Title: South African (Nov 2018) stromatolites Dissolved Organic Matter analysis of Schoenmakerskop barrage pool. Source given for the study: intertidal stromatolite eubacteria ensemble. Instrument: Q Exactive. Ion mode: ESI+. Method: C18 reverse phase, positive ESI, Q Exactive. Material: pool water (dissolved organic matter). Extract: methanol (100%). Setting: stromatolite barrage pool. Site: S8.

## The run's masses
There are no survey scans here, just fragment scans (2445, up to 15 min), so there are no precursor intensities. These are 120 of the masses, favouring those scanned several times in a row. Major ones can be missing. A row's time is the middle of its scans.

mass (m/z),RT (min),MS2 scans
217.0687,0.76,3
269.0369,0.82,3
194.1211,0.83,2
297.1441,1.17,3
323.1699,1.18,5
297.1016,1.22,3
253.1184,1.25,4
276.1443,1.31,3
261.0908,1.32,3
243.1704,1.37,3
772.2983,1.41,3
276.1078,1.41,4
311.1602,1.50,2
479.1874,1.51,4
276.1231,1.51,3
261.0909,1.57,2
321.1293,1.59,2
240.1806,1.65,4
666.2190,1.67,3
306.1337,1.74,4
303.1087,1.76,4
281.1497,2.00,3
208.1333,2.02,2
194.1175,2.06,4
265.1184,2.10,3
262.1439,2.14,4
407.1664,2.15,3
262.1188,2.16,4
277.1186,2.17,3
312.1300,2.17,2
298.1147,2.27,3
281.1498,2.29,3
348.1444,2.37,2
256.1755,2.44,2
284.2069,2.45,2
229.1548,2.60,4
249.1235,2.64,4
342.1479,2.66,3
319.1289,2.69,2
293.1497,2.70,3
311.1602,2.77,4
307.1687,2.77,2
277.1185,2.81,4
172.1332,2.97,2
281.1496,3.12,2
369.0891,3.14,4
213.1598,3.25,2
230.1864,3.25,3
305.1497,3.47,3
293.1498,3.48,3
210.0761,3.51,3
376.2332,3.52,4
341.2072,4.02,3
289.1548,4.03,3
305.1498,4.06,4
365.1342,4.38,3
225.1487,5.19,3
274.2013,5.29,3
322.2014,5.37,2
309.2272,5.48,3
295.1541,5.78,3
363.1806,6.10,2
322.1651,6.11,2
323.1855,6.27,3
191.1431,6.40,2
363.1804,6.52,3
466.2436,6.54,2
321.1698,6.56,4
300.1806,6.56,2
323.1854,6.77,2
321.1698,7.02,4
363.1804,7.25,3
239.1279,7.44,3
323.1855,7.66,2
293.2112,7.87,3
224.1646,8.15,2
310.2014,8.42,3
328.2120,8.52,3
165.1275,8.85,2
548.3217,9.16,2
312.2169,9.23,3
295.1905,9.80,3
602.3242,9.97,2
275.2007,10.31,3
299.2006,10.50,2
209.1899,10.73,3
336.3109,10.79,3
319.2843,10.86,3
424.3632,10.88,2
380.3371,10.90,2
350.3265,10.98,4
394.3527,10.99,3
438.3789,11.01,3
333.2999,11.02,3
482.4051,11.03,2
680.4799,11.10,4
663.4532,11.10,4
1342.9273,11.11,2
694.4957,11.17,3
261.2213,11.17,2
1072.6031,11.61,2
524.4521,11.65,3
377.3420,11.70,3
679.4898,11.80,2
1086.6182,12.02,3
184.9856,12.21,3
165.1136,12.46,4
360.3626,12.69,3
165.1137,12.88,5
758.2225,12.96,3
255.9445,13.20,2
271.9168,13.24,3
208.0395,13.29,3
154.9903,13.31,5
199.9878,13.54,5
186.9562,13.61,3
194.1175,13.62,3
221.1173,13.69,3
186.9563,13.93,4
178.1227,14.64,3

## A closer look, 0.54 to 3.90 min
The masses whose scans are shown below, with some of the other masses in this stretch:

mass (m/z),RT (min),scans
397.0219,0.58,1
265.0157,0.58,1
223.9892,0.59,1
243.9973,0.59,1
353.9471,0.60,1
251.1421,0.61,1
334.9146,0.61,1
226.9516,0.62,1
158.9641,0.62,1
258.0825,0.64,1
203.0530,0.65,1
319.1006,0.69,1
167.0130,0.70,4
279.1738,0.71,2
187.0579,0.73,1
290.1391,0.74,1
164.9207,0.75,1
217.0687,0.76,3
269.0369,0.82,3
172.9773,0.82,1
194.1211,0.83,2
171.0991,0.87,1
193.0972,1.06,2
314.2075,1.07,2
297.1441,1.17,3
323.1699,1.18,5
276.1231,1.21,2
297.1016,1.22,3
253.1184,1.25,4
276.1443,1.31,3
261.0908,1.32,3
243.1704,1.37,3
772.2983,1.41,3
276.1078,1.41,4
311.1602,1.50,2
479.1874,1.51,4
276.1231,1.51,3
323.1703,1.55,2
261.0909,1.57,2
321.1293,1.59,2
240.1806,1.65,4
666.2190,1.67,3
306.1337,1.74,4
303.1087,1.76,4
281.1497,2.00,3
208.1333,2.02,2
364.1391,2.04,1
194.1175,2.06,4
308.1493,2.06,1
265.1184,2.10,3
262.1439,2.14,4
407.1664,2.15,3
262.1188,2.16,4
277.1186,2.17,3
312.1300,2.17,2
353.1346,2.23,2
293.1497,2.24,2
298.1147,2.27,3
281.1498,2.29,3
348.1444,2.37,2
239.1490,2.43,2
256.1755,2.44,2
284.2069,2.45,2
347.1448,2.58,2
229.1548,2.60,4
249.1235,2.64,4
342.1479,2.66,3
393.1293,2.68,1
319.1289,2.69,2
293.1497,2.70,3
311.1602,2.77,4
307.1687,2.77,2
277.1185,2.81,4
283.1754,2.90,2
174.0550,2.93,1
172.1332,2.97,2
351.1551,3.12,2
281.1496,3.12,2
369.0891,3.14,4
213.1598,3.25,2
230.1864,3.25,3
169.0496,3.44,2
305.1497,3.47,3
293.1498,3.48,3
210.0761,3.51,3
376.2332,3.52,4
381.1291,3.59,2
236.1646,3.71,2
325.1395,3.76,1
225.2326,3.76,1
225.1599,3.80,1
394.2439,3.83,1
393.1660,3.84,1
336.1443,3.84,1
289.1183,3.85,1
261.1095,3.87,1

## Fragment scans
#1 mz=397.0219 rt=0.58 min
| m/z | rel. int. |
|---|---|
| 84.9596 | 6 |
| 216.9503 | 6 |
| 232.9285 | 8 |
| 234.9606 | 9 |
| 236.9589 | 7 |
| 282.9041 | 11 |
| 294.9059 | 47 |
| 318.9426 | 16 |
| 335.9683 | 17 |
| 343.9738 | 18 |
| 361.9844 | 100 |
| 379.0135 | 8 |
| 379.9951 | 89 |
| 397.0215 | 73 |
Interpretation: Losses from the precursor: NH3 to 379.9951, H2O + NH3 to 361.9844. Formula candidates: C10H14N4O9PS+ 0.20; C11H14ClN4O8S+ 0.08.

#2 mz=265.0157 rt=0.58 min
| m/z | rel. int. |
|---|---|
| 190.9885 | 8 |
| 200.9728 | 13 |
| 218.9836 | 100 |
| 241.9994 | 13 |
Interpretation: Likely metal adduct ion.

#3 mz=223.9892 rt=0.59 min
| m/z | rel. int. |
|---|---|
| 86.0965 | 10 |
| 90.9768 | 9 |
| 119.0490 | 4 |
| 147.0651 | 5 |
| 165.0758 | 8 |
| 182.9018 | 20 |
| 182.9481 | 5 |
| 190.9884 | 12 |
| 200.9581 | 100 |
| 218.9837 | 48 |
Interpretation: Likely inorganic or metal-containing ion.

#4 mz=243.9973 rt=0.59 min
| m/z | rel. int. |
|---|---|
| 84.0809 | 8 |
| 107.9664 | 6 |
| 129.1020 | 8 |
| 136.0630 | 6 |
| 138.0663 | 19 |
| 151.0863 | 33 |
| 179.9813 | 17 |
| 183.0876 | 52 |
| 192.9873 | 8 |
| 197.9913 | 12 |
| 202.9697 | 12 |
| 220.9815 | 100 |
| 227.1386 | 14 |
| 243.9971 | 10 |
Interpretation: Likely inorganic or metal-containing ion. This scan alone may not settle the call.

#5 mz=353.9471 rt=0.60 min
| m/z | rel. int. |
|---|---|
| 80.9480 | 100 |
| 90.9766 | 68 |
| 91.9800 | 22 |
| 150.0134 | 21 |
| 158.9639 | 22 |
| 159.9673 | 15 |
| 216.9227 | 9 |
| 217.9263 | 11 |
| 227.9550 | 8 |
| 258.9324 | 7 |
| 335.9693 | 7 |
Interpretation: Likely inorganic or metal-containing ion.

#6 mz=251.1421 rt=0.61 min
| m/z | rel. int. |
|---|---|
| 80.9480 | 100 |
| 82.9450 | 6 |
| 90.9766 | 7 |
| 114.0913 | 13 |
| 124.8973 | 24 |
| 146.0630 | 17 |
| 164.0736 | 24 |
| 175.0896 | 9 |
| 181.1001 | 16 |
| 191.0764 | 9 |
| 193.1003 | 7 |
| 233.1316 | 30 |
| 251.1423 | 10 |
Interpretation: Losses from the precursor: H2O to 233.1316. By mass alone: 114.0913 C6H12NO+.

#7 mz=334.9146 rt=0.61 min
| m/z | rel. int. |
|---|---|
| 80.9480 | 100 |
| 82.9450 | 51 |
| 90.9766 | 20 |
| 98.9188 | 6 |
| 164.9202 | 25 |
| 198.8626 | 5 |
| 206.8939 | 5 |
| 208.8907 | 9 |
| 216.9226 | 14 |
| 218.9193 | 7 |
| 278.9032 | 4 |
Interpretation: Likely inorganic or metal-containing ion.

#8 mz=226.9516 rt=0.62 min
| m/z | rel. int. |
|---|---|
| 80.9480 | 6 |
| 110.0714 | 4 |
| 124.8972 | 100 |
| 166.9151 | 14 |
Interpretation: Likely salt cluster ion.

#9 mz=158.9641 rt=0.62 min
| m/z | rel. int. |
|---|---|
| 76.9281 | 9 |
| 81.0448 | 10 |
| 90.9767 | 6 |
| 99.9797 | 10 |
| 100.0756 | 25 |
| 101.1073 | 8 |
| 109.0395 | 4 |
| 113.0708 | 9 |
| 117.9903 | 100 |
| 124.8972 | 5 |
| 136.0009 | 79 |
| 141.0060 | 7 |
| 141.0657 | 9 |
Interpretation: Likely salt cluster ion. This scan alone may not settle the call.

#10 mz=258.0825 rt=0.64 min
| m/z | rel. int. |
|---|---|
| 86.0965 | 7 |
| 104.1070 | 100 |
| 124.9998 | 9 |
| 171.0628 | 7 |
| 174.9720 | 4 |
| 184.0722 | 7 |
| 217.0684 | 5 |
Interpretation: Formula candidates: C7H16NO9+ 0.17.

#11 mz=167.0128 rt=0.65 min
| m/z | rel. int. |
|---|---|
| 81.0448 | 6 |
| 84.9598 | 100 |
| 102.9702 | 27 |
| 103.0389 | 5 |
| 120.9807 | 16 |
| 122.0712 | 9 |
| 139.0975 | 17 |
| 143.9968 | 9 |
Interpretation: Reads as calcium adduct ion (CaC5H7N2O2+).

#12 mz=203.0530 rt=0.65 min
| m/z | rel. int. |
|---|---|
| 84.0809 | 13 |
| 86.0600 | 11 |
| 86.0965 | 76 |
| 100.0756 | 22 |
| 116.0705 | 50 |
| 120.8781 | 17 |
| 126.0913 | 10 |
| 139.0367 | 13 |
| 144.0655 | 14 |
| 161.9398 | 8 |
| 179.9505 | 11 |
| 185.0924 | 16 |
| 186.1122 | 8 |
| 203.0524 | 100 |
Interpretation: Losses from the precursor: CH2O2 + H2O to 139.0367.

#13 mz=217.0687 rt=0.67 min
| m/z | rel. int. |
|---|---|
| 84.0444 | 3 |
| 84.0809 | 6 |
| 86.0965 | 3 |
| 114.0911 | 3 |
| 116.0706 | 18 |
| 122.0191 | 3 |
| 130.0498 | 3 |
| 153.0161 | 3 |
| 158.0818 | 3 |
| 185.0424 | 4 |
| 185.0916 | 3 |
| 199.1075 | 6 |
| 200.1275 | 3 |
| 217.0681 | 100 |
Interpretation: Likely inorganic or metal-containing ion. This scan alone may not settle the call.

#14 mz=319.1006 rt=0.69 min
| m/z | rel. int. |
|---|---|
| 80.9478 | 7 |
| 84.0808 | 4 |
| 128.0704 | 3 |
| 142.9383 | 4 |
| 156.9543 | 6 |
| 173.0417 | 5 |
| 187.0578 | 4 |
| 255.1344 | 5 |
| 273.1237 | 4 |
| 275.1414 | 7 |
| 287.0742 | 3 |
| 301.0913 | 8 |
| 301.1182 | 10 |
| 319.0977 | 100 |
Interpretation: Losses from the precursor: CH4O to 287.0742, C5H8O4 to 187.0578, C6H10O4 to 173.0417. By mass alone: 128.0704 C6H10NO2+, 84.0808 C5H10N+. Often a marker: 84.0808 (lysine or pipecolate immonium); isomers are possible.

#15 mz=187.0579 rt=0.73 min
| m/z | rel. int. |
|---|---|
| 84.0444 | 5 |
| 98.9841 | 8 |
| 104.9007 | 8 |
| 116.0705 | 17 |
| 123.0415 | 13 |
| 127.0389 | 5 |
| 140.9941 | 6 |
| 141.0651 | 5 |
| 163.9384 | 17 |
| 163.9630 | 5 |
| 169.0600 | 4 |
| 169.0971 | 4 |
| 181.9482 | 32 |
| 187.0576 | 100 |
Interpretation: Best ion formula, uncertain: C6H12NaO5+. This scan alone may not settle the call.

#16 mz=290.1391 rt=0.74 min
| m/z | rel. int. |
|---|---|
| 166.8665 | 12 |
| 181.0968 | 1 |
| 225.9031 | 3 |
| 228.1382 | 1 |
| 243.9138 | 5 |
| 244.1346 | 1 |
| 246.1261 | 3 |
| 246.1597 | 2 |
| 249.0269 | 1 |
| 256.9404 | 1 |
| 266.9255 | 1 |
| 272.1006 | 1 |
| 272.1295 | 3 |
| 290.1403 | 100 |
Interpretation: Losses from the precursor: H2O to 272.1295, CH2O2 to 244.1346.

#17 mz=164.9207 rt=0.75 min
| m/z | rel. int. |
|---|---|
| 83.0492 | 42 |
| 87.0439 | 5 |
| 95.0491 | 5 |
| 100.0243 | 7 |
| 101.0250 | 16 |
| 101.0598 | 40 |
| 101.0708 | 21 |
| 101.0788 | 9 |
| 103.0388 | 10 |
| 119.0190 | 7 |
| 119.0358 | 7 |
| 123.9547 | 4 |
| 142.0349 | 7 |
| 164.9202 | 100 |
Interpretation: No annotation.

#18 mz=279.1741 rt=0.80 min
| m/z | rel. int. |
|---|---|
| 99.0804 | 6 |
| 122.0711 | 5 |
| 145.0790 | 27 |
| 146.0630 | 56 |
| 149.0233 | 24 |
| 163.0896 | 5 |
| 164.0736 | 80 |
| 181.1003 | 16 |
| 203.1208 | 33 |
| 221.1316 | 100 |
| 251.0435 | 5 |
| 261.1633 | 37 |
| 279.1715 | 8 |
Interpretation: Best ion formula, uncertain: C12H27N2O3S+.
Peaks:
- 279.1715 C12H27N2O3S+ precursor
- 261.1633 C12H25N2O2S+ (H2O lost)
- 221.1316 C9H21N2O2S+ (C3H6O lost)
- 203.1208 C9H19N2OS+ (C3H8O2 lost)
- 181.1003 C6H17N2O2S+ (C6H10O lost)
- 164.0736 C6H14NO2S+
- 163.0896 C6H15N2OS+
- 146.0630 C6H12NOS+
- 145.0790 C6H13N2S+
- 99.0804 C6H11O+

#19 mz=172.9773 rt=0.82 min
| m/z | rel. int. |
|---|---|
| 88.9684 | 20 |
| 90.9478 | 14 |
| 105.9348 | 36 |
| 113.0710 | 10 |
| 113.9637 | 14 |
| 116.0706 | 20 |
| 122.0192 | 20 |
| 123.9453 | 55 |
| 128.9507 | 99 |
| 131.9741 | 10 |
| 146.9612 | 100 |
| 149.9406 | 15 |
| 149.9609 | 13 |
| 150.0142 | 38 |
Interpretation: Likely inorganic or metal-containing ion.

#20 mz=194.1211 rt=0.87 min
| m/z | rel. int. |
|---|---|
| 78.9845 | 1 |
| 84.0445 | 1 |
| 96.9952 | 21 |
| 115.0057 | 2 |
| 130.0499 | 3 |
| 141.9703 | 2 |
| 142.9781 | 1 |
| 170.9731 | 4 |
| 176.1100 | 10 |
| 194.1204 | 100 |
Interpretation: Losses from the precursor: H2O to 176.1100.

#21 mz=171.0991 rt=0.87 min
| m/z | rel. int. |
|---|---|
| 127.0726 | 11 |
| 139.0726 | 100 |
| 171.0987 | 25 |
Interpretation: Likely 2-N-(methoxymethyl)-1,3,5-triazine-2,4,6-triamine, COCNc1nc(N)nc(N)n1 (C5H10N6O, [M+H]+). Class: Triazines.
Chance of each structure for C5H10N6O [M+H]+:
- 2-N-(methoxymethyl)-1,3,5-triazine-2,4,6-triamine, COCNc1nc(N)nc(N)n1 (0.72)
- none of these (0.28)

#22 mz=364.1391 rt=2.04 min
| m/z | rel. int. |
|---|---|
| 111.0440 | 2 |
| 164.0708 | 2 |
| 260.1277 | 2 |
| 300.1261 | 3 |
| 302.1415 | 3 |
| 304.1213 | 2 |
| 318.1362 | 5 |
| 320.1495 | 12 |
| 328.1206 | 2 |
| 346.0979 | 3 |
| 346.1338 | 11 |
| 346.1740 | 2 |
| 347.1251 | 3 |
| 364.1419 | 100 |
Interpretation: Losses from the precursor: CO2 to 320.1495. By mass alone: 111.0440 C6H7O2+.

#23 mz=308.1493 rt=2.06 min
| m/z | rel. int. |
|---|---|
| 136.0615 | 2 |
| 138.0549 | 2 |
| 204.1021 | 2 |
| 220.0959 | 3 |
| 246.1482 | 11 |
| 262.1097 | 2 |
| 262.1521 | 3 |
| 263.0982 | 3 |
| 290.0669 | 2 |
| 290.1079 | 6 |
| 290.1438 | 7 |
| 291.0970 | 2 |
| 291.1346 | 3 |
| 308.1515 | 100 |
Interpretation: By mass alone: 138.0549 C7H8NO2+, 136.0615 C5H6N5+. Often a marker: 136.0615 (protonated adenine); isomers are possible.

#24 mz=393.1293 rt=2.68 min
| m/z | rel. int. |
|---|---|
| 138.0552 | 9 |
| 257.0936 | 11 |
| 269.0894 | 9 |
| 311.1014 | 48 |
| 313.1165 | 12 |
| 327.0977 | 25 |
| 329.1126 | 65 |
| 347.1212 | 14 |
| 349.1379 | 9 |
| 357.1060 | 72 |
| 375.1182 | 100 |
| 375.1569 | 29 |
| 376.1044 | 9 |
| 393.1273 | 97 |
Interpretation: Losses from the precursor: H2O to 375.1182, CH2O2 + H2O to 329.1126. By mass alone: 138.0552 C7H8NO2+.

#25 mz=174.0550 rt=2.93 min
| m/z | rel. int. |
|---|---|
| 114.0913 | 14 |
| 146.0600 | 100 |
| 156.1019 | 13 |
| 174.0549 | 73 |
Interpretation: [M+H]+ of C10H7NO2; best candidate, uncertain: 2-quinolinecarboxylic acid, O=C(O)c1ccc2ccccc2n1.
Peaks:
- 174.0549 C10H8NO2+ precursor
- 146.0600 C9H8NO+ (CO lost)
Chance of each structure for C10H7NO2 [M+H]+:
- 2-quinolinecarboxylic acid, O=C(O)c1ccc2ccccc2n1 (0.69)
- none of these (0.31)

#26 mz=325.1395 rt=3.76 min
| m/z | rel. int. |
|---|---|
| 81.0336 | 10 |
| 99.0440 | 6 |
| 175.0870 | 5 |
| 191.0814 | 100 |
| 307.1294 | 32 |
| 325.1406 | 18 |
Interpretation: Likely Quinoxalinedione + 2Methyl +, Cc1cc2[nH]c(=O)c(=O)n(CC(O)C(O)C(O)CO)c2cc1C (C15H20N2O6, [M+H]+). Class: Diazanaphthalenes.
Peaks:
- 325.1406 C15H21N2O6+ precursor
- 307.1294 C15H19N2O5+ (H2O lost)
- 191.0814 C10H11N2O2+
- 175.0870 C10H11N2O+
- 99.0440 C5H7O2+
- 81.0336 C5H5O+
Chance of each structure for C15H20N2O6 [M+H]+:
- Quinoxalinedione + 2Methyl +, Cc1cc2[nH]c(=O)c(=O)n(CC(O)C(O)C(O)CO)c2cc1C (0.83)
- none of these (0.17)

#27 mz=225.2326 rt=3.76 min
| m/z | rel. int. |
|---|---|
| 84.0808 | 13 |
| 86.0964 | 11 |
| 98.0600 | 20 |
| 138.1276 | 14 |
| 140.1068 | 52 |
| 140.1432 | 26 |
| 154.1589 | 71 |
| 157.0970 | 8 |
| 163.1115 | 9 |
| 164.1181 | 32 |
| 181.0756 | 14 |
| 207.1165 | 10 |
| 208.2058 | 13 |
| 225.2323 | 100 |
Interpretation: C14H29N2+; most likely C14H28N2 as [M+H]+. No structure assigned.

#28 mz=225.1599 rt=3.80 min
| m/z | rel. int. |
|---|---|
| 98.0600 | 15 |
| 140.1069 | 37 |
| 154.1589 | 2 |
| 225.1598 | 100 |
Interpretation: C12H21N2O2+; most likely C12H20N2O2 as [M+H]+. No structure assigned.
Peaks:
- 225.1598 C12H21N2O2+ precursor
- 154.1589 C10H20N+ (C2HNO2 lost)
- 140.1069 C8H14NO+ (C4H7NO lost)
- 98.0600 C5H8NO+
Chance of each structure for C12H20N2O2 [M+H]+:
- 1-[4-(2-oxopyrrolidin-1-yl)butyl]pyrrolidin-2-one, O=C1CCCN1CCCCN1CCCC1=O (0.11)
- N-[4-[[(E)-but-2-enoyl]amino]butyl]but-2-enamide, CC=CC(=O)NCCCCNC(=O)C=CC (0.06)
- none of these (0.83)

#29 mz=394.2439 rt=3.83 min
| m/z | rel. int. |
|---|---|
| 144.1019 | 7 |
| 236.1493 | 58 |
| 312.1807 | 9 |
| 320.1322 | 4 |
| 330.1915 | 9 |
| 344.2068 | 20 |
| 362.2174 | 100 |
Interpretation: C18H36NO8+; most likely C18H35NO8 as [M+H]+. No structure assigned.
Peaks:
- 362.2174 C17H32NO7+ (CH4O lost)
- 344.2068 C17H30NO6+
- 330.1915 C16H28NO6+
- 312.1807 C16H26NO5+
- 236.1493 C10H22NO5+
- 144.1019 C7H14NO2+

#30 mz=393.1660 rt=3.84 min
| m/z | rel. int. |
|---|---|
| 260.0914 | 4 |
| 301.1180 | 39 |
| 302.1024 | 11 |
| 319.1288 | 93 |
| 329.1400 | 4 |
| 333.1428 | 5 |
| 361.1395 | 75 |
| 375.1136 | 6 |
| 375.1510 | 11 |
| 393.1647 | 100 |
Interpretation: Best ion formula, uncertain: C19H25N2O7+.
Peaks:
- 393.1647 C19H25N2O7+ precursor
- 361.1395 C18H21N2O6+ (CH4O lost)
- 319.1288 C16H19N2O5+ (C3H6O2 lost)
- 302.1024 C16H16NO5+ (C3H9NO2 lost)
- 301.1180 C16H17N2O4+ (C3H8O3 lost)
- 260.0914 C14H14NO4+

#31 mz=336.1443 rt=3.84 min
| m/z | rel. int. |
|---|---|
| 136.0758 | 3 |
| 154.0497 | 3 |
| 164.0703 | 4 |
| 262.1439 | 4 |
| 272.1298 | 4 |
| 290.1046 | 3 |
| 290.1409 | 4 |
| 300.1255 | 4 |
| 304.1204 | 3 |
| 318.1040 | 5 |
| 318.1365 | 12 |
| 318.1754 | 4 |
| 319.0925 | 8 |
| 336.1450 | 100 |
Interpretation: Losses from the precursor: C2H2O3 to 262.1439. By mass alone: 154.0497 C7H8NO3+, 136.0758 C8H10NO+. Often a marker: 136.0758 (tyrosine immonium); isomers are possible.

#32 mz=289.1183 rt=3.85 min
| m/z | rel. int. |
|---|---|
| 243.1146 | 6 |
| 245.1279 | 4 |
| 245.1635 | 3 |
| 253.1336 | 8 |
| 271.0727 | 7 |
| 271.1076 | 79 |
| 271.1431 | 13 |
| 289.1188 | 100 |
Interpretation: C15H17N2O4+; most likely C15H16N2O4 as [M+H]+. No structure assigned.
Peaks:
- 289.1188 C15H17N2O4+ precursor
- 271.1076 C15H15N2O3+ (H2O lost)
- 245.1279 C14H17N2O2+ (CO2 lost)

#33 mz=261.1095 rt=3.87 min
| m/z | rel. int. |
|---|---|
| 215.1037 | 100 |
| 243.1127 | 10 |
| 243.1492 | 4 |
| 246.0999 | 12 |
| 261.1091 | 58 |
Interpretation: Losses from the precursor: CH2O2 to 215.1037.

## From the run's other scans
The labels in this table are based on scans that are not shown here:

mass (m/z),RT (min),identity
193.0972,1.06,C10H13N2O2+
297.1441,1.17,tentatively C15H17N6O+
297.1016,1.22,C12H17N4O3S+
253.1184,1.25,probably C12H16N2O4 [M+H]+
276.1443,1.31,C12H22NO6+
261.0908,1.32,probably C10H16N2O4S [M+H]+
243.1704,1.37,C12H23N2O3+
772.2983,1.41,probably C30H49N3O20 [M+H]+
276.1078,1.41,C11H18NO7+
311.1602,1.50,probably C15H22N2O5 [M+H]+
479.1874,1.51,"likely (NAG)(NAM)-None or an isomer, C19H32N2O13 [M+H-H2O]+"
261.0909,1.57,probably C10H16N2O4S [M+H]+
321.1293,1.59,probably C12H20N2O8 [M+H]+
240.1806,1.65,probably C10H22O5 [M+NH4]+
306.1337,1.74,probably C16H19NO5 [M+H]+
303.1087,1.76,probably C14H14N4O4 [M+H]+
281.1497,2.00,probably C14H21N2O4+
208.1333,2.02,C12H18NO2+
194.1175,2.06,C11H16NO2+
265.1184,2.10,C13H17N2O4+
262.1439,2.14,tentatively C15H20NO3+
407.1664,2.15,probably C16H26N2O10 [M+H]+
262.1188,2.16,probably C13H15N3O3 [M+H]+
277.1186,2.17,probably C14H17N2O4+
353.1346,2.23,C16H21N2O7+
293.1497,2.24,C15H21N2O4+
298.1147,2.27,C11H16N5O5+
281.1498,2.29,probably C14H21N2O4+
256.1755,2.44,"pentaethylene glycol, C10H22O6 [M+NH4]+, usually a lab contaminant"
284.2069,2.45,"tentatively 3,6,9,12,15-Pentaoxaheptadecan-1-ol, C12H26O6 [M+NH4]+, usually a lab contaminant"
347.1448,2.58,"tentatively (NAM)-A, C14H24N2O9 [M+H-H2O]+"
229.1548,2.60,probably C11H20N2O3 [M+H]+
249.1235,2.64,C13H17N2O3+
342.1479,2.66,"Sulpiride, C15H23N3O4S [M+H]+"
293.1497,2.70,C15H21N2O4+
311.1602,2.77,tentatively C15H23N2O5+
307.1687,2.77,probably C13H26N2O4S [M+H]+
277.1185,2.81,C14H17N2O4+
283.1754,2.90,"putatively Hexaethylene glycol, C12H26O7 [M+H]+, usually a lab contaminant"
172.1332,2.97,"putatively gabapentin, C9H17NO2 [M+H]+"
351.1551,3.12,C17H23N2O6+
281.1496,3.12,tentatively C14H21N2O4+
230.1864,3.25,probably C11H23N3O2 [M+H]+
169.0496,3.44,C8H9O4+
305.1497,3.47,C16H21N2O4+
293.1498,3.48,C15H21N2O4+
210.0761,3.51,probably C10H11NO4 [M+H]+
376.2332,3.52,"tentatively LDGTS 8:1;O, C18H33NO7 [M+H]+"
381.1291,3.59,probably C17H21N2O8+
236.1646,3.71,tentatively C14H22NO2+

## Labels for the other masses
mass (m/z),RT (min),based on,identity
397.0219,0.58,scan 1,no label
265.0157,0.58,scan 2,probably a metal adduct ion
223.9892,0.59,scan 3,probably an inorganic or metal-containing ion
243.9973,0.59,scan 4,probably an inorganic or metal-containing ion
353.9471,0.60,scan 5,probably an inorganic or metal-containing ion
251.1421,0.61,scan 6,no label
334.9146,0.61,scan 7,probably an inorganic or metal-containing ion
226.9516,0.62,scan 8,probably a salt cluster ion
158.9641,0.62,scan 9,probably a salt cluster ion
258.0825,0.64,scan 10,no label
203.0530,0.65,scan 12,no label
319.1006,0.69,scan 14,no label
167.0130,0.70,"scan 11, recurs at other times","probably a calcium adduct ion (perhaps background, or a peak's tail)"
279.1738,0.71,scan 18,tentatively C12H27N2O3S+
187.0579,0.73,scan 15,tentatively C6H12NaO5+
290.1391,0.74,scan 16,no label
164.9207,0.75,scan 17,no label
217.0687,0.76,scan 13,probably an inorganic or metal-containing ion
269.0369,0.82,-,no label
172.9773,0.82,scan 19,probably an inorganic or metal-containing ion
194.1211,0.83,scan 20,no label
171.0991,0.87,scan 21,"likely 2-N-(methoxymethyl)-1,3,5-triazine-2,4,6-triamine, C5H10N6O [M+H]+"
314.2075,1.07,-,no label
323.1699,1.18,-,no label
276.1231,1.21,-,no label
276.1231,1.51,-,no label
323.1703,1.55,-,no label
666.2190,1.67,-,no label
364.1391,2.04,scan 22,no label
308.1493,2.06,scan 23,no label
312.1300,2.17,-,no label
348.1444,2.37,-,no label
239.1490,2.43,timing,"probably [M+H]+ of the molecule that gives 256.1755 (pentaethylene glycol), usually a lab contaminant"
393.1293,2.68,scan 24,no label
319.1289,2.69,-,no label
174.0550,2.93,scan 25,"tentatively 2-quinolinecarboxylic acid, C10H7NO2 [M+H]+"
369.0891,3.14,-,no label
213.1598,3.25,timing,probably [M+H-NH3]+ of the molecule that gives 230.1864 (C11H23N3O2)
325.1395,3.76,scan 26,"likely Quinoxalinedione + 2Methyl +, C15H20N2O6 [M+H]+"
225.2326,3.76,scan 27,probably C14H28N2 [M+H]+
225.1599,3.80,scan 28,probably C12H20N2O2 [M+H]+
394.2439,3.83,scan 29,probably C18H35NO8 [M+H]+
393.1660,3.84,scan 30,tentatively C19H25N2O7+
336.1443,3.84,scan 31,no label
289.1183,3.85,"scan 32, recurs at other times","probably C15H16N2O4 [M+H]+ (perhaps background, or a peak's tail)"
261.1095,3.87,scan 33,no label

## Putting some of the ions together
- At 2.44 min, 2 masses probably come from one molecule, pentaethylene glycol (C10H22O6), usually a lab contaminant: 256.1755 [M+NH4]+ and 239.1490 [M+H]+.
- At 3.25 min, 2 masses probably come from one molecule, C11H23N3O2: 230.1864 [M+H]+ and 213.1598 [M+H-NH3]+.